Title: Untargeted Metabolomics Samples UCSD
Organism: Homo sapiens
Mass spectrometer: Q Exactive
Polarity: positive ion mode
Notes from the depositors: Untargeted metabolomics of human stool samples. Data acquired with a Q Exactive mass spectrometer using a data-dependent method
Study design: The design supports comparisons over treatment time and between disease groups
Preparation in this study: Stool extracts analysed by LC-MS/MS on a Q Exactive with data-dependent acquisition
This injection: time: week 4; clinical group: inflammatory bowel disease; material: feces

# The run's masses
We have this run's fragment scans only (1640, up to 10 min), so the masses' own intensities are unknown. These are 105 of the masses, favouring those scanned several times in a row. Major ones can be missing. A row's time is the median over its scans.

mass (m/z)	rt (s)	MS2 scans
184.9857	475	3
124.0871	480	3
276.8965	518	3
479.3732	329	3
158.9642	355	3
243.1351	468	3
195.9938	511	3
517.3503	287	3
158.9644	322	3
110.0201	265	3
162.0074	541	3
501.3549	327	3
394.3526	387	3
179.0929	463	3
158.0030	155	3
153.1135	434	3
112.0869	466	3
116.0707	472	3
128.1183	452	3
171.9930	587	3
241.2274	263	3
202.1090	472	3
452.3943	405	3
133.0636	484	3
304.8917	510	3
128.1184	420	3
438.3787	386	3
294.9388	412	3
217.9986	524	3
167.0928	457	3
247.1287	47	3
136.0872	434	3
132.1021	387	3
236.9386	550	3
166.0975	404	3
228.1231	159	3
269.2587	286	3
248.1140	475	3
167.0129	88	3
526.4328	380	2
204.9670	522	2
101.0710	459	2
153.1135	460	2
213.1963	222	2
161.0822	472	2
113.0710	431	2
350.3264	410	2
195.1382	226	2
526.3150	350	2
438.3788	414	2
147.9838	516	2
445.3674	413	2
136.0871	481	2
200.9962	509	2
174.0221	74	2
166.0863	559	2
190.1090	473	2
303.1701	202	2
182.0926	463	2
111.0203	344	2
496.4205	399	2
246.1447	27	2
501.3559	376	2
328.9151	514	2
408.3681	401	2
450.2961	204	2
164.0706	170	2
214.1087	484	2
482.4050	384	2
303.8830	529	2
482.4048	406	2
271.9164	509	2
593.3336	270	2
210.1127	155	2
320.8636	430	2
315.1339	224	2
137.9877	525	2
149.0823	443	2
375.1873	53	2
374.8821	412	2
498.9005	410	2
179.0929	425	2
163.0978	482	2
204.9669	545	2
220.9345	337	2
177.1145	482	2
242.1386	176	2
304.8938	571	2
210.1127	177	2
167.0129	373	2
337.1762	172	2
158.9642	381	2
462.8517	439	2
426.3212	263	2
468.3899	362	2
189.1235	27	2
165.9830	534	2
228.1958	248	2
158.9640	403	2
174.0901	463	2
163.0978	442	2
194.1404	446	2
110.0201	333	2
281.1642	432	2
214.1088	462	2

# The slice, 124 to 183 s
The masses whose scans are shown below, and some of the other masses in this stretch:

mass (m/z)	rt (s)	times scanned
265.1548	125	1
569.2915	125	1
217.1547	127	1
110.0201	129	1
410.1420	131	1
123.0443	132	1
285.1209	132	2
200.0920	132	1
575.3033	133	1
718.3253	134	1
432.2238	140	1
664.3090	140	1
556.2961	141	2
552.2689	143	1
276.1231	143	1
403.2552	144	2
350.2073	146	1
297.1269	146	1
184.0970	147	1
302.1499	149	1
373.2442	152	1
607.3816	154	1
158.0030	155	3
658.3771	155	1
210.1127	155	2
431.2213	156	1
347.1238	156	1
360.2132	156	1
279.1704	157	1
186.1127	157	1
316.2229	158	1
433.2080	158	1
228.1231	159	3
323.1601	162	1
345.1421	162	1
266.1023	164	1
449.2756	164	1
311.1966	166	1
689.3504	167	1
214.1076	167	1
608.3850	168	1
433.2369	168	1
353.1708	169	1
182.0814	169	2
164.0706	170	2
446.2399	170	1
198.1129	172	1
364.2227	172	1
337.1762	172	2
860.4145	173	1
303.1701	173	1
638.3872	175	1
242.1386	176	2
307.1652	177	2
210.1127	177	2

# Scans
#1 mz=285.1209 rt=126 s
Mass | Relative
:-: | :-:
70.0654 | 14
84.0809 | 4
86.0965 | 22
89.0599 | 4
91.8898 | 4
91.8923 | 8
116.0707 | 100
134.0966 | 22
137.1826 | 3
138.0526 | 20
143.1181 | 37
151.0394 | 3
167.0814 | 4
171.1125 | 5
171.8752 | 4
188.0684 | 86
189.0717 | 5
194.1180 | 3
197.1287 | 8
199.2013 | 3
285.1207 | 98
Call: Best ion formula, uncertain: C14H18N2NaO3+. Class: Carboxylic acids and derivatives.
Peaks: 285.1207 C14H18N2NaO3+ (precursor); 197.1287 C10H17N2O2+; 188.0684 C9H11NNaO2+; 171.1125 C8H15N2O2+; 167.0814 C8H11N2O2+; 143.1181 C7H15N2O+; 138.0526 C5H9NNaO2+; 134.0966 C9H12N+; 116.0707 C5H10NO2+; 86.0965 C5H12N+; 70.0654 C4H8N+
Structure candidates for C14H18N2O3 [M+Na]+, most likely first: Prolylyphenylalanine, O=C(O)C(Cc1ccccc1)NC(=O)C1CCCN1 (0.19); none of these (0.81)

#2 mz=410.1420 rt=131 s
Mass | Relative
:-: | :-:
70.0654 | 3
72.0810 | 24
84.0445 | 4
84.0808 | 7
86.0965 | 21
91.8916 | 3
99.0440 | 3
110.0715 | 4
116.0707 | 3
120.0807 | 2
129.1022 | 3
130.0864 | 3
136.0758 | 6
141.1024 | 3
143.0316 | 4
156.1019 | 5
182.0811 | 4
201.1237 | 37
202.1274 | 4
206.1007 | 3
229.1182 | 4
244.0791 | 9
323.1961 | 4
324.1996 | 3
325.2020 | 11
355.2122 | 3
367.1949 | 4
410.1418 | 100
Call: Fragments with one fitting formula: 156.1019 C8H14NO2+, 141.1024 C7H13N2O+, 136.0758 C8H10NO+, 130.0864 C6H12NO2+, 129.1022 C6H13N2O+, 120.0807 C8H10N+, 116.0707 C5H10NO2+, 110.0715 C5H8N3+, 99.0440 C5H7O2+, 86.0965 C5H12N+, 84.0808 C5H10N+, 84.0445 C4H6NO+, 72.0810 C4H10N+, 70.0654 C4H8N+. Tentative formulas, best first: C15H20N7O7+ 0.20.

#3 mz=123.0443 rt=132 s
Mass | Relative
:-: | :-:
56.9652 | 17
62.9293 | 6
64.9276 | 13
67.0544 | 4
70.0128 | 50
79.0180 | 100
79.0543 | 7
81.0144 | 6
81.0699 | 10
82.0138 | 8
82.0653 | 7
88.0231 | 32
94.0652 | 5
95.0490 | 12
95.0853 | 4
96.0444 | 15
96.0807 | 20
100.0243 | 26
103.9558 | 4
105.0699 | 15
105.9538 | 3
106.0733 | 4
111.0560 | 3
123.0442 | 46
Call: Best ion formula, uncertain: C7H7O2+.

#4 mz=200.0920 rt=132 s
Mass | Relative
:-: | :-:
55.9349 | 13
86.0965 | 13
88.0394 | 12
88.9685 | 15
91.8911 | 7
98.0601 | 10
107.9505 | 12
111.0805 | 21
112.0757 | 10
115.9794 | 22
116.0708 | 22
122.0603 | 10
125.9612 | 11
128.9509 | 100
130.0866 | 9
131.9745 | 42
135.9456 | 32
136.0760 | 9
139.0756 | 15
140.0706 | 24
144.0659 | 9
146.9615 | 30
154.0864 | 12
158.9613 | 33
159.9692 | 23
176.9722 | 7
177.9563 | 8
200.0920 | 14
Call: Best ion formula, uncertain: C9H14NO4+. Another ion of the same compound would help confirm this. Some main peaks are unassigned, so the spectrum may be mixed.

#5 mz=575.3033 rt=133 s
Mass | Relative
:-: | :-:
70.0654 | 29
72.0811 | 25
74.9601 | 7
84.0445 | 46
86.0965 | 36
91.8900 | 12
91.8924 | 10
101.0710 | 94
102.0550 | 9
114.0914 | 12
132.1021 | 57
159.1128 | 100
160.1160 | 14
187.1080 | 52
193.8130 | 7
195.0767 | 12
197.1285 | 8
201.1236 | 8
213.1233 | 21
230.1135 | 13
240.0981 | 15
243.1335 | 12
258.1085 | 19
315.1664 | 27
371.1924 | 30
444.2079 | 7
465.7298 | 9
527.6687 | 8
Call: C24H43N6O10+; most likely C24H42N6O10 as [M+H]+. No structure assigned. A better scan would help confirm this.
Peaks: 444.2079 C18H30N5O8+; 315.1664 C13H23N4O5+; 258.1085 C10H16N3O5+; 243.1335 C11H19N2O4+; 240.0981 C10H14N3O4+; 230.1135 C9H16N3O4+; 213.1233 C10H17N2O3+; 201.1236 C9H17N2O3+; 197.1285 C10H17N2O2+; 195.0767 C9H11N2O3+; 187.1080 C8H15N2O3+; 159.1128 C7H15N2O2+; 132.1021 C6H14NO2+; 114.0914 C6H12NO+; 102.0550 C4H8NO2+; 101.0710 C4H9N2O+; 86.0965 C5H12N+; 84.0445 C4H6NO+; 72.0811 C4H10N+; 70.0654 C4H8N+

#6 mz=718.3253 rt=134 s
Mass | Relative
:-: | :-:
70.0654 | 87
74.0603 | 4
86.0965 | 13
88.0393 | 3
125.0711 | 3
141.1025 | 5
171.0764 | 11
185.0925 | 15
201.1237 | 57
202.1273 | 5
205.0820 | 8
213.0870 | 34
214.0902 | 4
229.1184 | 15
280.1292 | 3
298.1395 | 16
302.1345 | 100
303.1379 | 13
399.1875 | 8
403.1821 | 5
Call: C29H48N7O14+; most likely C29H47N7O14 as [M+H]+. No structure assigned.
Peaks: 302.1345 C12H20N3O6+; 298.1395 C13H20N3O5+; 229.1184 C10H17N2O4+; 213.0870 C9H13N2O4+; 205.0820 C7H13N2O5+; 201.1237 C9H17N2O3+; 185.0925 C8H13N2O3+; 171.0764 C7H11N2O3+; 141.1025 C7H13N2O+; 86.0965 C5H12N+; 70.0654 C4H8N+
Structure candidates for C29H47N7O14 [M+H]+, most likely first: CC(C)CC(NC(=O)C(N)CC(=O)O)C(=O)NC(CO)C(=O)NC(C(=O)N1CCCC1C(=O)NC(CC(=O)O)C(=O)NC(C)C(=O)O)C(C)O (in silico) (0.14); none of these (0.86)

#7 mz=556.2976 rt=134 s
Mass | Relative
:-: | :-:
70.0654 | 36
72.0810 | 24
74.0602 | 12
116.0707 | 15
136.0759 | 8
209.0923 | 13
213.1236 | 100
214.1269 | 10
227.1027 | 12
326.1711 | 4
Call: C25H42N5O9+; most likely C25H41N5O9 as [M+H]+. No structure assigned. Class: Polypeptides.
Peaks: 326.1711 C15H24N3O5+; 227.1027 C10H15N2O4+; 213.1236 C10H17N2O3+; 209.0923 C10H13N2O3+; 136.0759 C8H10NO+; 116.0707 C5H10NO2+; 74.0602 C3H8NO+; 72.0810 C4H10N+; 70.0654 C4H8N+
Structure candidates for C25H41N5O9 [M+H]+, most likely first: CC(=O)NC(C(=O)NC(C(=O)NC(C(=O)N1CCCC1C(=O)N1CCCC1C(=O)O)C(C)C)C(C)O)C(C)O (in silico) (0.20); none of these (0.80)

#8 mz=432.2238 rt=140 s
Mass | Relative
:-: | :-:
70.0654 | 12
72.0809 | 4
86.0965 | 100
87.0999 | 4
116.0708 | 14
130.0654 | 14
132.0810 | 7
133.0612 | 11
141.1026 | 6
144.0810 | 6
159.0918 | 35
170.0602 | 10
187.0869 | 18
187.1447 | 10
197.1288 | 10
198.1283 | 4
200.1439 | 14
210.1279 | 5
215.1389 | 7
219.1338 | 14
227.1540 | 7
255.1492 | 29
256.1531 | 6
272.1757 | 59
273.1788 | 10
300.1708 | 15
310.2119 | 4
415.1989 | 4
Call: C21H30N5O5+; most likely C21H29N5O5 as [M+H]+. No structure assigned. Class: Polypeptides.
Peaks: 300.1708 C17H22N3O2+; 272.1757 C16H22N3O+; 255.1492 C16H19N2O+; 227.1540 C15H19N2+; 219.1338 C9H19N2O4+; 215.1389 C10H19N2O3+; 210.1279 C15H16N+; 200.1439 C14H18N+; 197.1288 C10H17N2O2+; 187.1447 C9H19N2O2+; 187.0869 C11H11N2O+; 170.0602 C11H8NO+; 159.0918 C10H11N2+; 144.0810 C10H10N+; 141.1026 C7H13N2O+; 133.0612 C4H9N2O3+; 132.0810 C9H10N+; 130.0654 C9H8N+; 116.0708 C5H10NO2+; 86.0965 C5H12N+; 70.0654 C4H8N+

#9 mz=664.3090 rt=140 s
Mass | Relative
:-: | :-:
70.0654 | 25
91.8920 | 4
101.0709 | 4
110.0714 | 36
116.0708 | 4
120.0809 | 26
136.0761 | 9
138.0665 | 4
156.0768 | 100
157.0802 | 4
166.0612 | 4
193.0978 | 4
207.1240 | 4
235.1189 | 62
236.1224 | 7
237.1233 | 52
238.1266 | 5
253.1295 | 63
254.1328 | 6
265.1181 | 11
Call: The ion is C33H42N7O8+. Class: Polypeptides.
Peaks: 265.1181 C13H17N2O4+; 253.1295 C11H17N4O3+; 237.1233 C12H17N2O3+; 235.1189 C11H15N4O2+; 207.1240 C10H15N4O+; 166.0612 C7H8N3O2+; 156.0768 C6H10N3O2+; 136.0761 C8H10NO+; 120.0809 C8H10N+; 116.0708 C5H10NO2+; 110.0714 C5H8N3+; 101.0709 C4H9N2O+; 70.0654 C4H8N+

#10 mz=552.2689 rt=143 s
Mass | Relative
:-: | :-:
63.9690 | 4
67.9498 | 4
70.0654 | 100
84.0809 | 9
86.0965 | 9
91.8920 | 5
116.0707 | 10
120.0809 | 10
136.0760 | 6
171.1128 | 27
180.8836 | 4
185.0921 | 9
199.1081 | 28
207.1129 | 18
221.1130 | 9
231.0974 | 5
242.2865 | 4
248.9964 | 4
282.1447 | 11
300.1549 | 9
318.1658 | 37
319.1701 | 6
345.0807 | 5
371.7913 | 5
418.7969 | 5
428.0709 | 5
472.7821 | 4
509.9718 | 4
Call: C25H38N5O9+; most likely C25H37N5O9 as [M+H]+. No structure assigned. Class: Polypeptides.
Peaks: 318.1658 C13H24N3O6+; 300.1549 C13H22N3O5+; 282.1447 C13H20N3O4+; 231.0974 C9H15N2O5+; 221.1130 C8H17N2O5+; 207.1129 C11H15N2O2+; 199.1081 C9H15N2O3+; 185.0921 C8H13N2O3+; 171.1128 C8H15N2O2+; 136.0760 C8H10NO+; 120.0809 C8H10N+; 116.0707 C5H10NO2+; 86.0965 C5H12N+; 84.0809 C5H10N+; 70.0654 C4H8N+
Structure candidates for C25H37N5O9 [M+H]+, most likely first: CC(O)C(NC(=O)C(NC(=O)C1CCCN1C(=O)C(Cc1ccccc1)NC(=O)C(N)CO)C(C)O)C(=O)O (in silico) (0.20); none of these (0.80)

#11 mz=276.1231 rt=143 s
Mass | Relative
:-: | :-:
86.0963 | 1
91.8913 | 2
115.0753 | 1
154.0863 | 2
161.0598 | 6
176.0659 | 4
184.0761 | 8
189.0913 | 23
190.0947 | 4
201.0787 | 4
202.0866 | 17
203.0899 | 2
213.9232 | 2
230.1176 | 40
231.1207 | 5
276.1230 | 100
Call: C15H18NO4+; most likely C15H17NO4 as [M+H]+. No structure assigned.
Peaks: 276.1230 C15H18NO4+ (precursor); 230.1176 C14H16NO2+; 202.0866 C12H12NO2+; 189.0913 C12H13O2+; 184.0761 C12H10NO+; 161.0598 C10H9O2+

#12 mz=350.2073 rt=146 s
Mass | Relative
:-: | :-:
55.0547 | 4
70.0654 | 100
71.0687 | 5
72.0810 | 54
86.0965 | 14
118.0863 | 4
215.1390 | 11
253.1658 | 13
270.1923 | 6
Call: C18H28N3O4+; most likely C18H27N3O4 as [M+H]+. No structure assigned.
Peaks: 215.1390 C10H19N2O3+; 86.0965 C5H12N+; 72.0810 C4H10N+; 70.0654 C4H8N+

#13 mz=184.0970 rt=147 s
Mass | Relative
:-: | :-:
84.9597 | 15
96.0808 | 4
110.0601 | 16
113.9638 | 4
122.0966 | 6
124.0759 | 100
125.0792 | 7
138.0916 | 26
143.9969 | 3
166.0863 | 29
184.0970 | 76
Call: C9H14NO3+; most likely C9H13NO3 as [M+H]+. No structure assigned.
Peaks: 184.0970 C9H14NO3+ (precursor); 166.0863 C9H12NO2+; 138.0916 C8H12NO+; 124.0759 C7H10NO+; 122.0966 C8H12N+; 110.0601 C6H8NO+
Structure candidates for C9H13NO3 [M+H]+, most likely first: CC1(C)OC(=O)C2C(=O)NCCC21 (0.07); O=C(O)CC12CCCN1C(=O)CC2 (in silico) (0.04); none of these (0.89)

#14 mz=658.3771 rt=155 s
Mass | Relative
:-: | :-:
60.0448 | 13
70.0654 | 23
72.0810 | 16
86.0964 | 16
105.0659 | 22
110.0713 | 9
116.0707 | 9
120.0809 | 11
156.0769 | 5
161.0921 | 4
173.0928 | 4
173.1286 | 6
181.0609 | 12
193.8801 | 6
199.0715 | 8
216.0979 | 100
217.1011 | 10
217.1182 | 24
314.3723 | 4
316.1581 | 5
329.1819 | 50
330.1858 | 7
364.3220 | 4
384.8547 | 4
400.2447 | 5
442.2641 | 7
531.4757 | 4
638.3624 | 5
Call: C29H52N7O10+; most likely C29H51N7O10 as [M+H]+. No structure assigned. Class: Polypeptides.
Peaks: 442.2641 C19H40NO10+; 400.2447 C19H34N3O6+; 364.3220 C23H42NO2+; 316.1581 C7H22N7O7+; 217.1182 C9H17N2O4+; 216.0979 C8H14N3O4+; 199.0715 C8H11N2O4+; 181.0609 C8H9N2O3+; 173.1286 C8H17N2O2+; 173.0928 C7H13N2O3+; 161.0921 C6H13N2O3+; 156.0769 C6H10N3O2+; 120.0809 C8H10N+; 116.0707 C5H10NO2+; 110.0713 C5H8N3+; 105.0659 C3H9N2O2+; 86.0964 C5H12N+; 72.0810 C4H10N+; 70.0654 C4H8N+; 60.0448 C2H6NO+

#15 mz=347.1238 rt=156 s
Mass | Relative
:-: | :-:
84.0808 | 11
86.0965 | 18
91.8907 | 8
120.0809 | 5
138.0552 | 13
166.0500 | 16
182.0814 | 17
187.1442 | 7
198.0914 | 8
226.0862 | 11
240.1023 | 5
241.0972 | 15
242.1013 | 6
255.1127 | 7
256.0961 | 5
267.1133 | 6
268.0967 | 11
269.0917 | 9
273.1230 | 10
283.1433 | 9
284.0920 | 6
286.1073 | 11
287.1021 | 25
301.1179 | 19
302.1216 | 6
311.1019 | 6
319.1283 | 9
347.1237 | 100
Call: C17H19N2O6+; most likely C17H18N2O6 as [M+H]+. No structure assigned.
Peaks: 347.1237 C17H19N2O6+ (precursor); 319.1283 C16H19N2O5+; 311.1019 C17H15N2O4+; 301.1179 C16H17N2O4+; 287.1021 C15H15N2O4+; 286.1073 C16H16NO4+; 284.0920 C16H14NO4+; 273.1230 C15H17N2O3+; 269.0917 C15H13N2O3+; 268.0967 C16H14NO3+; 267.1133 C16H15N2O2+; 256.0961 C15H14NO3+; 255.1127 C15H15N2O2+; 241.0972 C14H13N2O2+; 240.1023 C15H14NO2+; 226.0862 C14H12NO2+; 198.0914 C13H12NO+; 182.0814 C9H12NO3+; 166.0500 C8H8NO3+; 138.0552 C7H8NO2+; 120.0809 C8H10N+; 86.0965 C5H12N+; 84.0808 C5H10N+

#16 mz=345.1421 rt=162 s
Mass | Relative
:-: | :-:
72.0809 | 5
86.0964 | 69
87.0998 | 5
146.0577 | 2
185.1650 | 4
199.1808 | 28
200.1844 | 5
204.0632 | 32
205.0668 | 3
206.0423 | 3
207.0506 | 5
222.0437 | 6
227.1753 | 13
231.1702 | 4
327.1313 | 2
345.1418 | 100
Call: The ion is C16H22N2NaO5+. Another ion of the same compound would help confirm this.
Peaks: 345.1418 C16H22N2NaO5+ (precursor); 204.0632 C9H11NNaO3+; 86.0964 C5H12N+; 72.0809 C4H10N+

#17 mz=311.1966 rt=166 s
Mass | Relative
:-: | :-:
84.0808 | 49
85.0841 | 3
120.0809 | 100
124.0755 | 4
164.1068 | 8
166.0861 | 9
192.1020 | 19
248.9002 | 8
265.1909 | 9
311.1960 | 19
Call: C16H27N2O4+; most likely C16H26N2O4 as [M+H]+. No structure assigned.
Peaks: 311.1960 C16H27N2O4+ (precursor); 265.1909 C15H25N2O2+; 192.1020 C11H14NO2+; 166.0861 C9H12NO2+; 164.1068 C10H14NO+; 120.0809 C8H10N+; 84.0808 C5H10N+

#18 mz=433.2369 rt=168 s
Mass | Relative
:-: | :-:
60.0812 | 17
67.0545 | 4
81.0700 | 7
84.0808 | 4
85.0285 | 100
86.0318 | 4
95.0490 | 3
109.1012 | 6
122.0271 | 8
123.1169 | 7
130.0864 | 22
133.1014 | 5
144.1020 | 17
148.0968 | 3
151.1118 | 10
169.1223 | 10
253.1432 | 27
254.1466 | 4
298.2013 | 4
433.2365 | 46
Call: C20H37N2O6S+; most likely C20H36N2O6S as [M+H]+. No structure assigned.
Peaks: 433.2365 C20H37N2O6S+ (precursor); 253.1432 C14H21O4+; 169.1223 C10H17O2+; 151.1118 C10H15O+; 144.1020 C7H14NO2+; 133.1014 C10H13+; 130.0864 C6H12NO2+; 123.1169 C9H15+; 122.0271 C3H8NO2S+; 109.1012 C8H13+; 85.0285 C4H5O2+; 84.0808 C5H10N+; 81.0700 C6H9+; 67.0545 C5H7+; 60.0812 C3H10N+
Structure candidates for C20H36N2O6S [M+H]+, most likely first: CCCCCC=CC(CC(=O)OC(CC(=O)[O-])C[N+](C)(C)C)SCC(N)C(=O)O (in silico) (0.14); CCCCCC=CC(CC(=O)OC(CCC(=O)[O-])[N+](C)(C)C)SCC(N)C(=O)O (in silico) (0.03); none of these (0.83)

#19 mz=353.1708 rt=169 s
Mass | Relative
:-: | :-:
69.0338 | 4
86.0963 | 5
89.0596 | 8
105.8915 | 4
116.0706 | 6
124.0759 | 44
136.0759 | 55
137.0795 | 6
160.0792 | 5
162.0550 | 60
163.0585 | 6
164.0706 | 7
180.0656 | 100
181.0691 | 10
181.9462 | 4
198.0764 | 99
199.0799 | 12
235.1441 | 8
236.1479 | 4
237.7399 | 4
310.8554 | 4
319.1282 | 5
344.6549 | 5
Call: Fragments with one fitting formula: 136.0759 C8H10NO+, 124.0759 C7H10NO+, 116.0706 C5H10NO2+, 89.0596 C4H9O2+. Tentative formulas, best first: C17H25N2O6+ 0.43.

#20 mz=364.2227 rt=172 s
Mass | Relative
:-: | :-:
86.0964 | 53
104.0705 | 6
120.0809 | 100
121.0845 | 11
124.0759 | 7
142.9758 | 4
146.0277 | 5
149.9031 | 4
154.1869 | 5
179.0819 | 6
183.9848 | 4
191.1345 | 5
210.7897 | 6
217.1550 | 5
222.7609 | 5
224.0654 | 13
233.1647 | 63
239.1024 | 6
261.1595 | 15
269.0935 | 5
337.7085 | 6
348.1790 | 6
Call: C19H30N3O4+; most likely C19H29N3O4 as [M+H]+. No structure assigned.
Peaks: 261.1595 C15H21N2O2+; 239.1024 C11H15N2O4+; 233.1647 C14H21N2O+; 217.1550 C10H21N2O3+; 179.0819 C9H11N2O2+; 124.0759 C7H10NO+; 120.0809 C8H10N+; 104.0705 C4H10NO2+; 86.0964 C5H12N+

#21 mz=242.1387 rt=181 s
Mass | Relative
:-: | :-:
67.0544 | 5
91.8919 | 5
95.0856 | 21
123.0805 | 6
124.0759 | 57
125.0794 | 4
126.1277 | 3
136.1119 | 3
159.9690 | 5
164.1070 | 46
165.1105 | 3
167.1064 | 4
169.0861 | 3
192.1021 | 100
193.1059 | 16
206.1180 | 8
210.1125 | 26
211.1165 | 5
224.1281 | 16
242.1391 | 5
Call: C12H20NO4+; most likely C12H19NO4 as [M+H]+. No structure assigned.
Peaks: 242.1391 C12H20NO4+ (precursor); 224.1281 C12H18NO3+; 210.1125 C11H16NO3+; 206.1180 C12H16NO2+; 192.1021 C11H14NO2+; 167.1064 C10H15O2+; 164.1070 C10H14NO+; 124.0759 C7H10NO+; 123.0805 C8H11O+; 95.0856 C7H11+; 67.0544 C5H7+

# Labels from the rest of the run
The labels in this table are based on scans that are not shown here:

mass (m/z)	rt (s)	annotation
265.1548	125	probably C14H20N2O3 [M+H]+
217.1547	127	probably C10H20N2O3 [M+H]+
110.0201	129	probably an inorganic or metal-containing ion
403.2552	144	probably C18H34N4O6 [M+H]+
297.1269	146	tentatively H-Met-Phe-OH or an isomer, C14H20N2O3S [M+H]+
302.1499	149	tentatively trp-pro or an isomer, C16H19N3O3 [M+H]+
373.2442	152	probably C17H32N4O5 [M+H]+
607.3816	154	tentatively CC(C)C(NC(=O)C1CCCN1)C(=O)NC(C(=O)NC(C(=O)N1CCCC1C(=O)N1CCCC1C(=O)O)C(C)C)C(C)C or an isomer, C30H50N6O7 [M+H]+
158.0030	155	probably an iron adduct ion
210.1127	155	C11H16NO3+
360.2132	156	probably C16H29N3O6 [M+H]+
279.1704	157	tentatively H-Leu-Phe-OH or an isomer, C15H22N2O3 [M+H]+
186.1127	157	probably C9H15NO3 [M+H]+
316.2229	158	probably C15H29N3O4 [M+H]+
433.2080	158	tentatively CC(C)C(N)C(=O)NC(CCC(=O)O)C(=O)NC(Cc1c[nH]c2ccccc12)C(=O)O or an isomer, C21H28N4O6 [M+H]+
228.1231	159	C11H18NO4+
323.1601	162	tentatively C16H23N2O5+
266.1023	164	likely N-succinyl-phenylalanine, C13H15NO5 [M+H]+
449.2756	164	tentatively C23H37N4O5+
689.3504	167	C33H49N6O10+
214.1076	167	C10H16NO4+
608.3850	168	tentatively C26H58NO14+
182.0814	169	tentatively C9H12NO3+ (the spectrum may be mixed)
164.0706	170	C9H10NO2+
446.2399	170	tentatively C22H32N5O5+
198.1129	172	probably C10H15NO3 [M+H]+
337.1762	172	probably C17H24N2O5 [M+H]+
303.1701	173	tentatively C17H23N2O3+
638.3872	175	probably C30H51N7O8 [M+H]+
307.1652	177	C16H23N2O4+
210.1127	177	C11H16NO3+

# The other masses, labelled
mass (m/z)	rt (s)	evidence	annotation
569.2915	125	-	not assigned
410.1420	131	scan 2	not assigned
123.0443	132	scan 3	tentatively C7H7O2+
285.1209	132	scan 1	tentatively C14H18N2NaO3+
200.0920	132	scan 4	tentatively C9H14NO4+ (the spectrum may be mixed)
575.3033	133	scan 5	probably C24H42N6O10 [M+H]+
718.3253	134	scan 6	probably C29H47N7O14 [M+H]+
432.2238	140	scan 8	probably C21H29N5O5 [M+H]+
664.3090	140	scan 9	C33H42N7O8+
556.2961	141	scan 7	probably C25H41N5O9 [M+H]+
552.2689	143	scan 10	probably C25H37N5O9 [M+H]+
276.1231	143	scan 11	probably C15H17NO4 [M+H]+
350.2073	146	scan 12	probably C18H27N3O4 [M+H]+
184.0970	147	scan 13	probably C9H13NO3 [M+H]+
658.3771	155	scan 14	probably C29H51N7O10 [M+H]+
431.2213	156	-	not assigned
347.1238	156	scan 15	probably C17H18N2O6 [M+H]+
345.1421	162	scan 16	probably C16H22N2NaO5+
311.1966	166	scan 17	probably C16H26N2O4 [M+H]+
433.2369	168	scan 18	probably C20H36N2O6S [M+H]+
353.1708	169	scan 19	not assigned
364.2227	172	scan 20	probably C19H29N3O4 [M+H]+
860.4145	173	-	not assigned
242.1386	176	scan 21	probably C12H19NO4 [M+H]+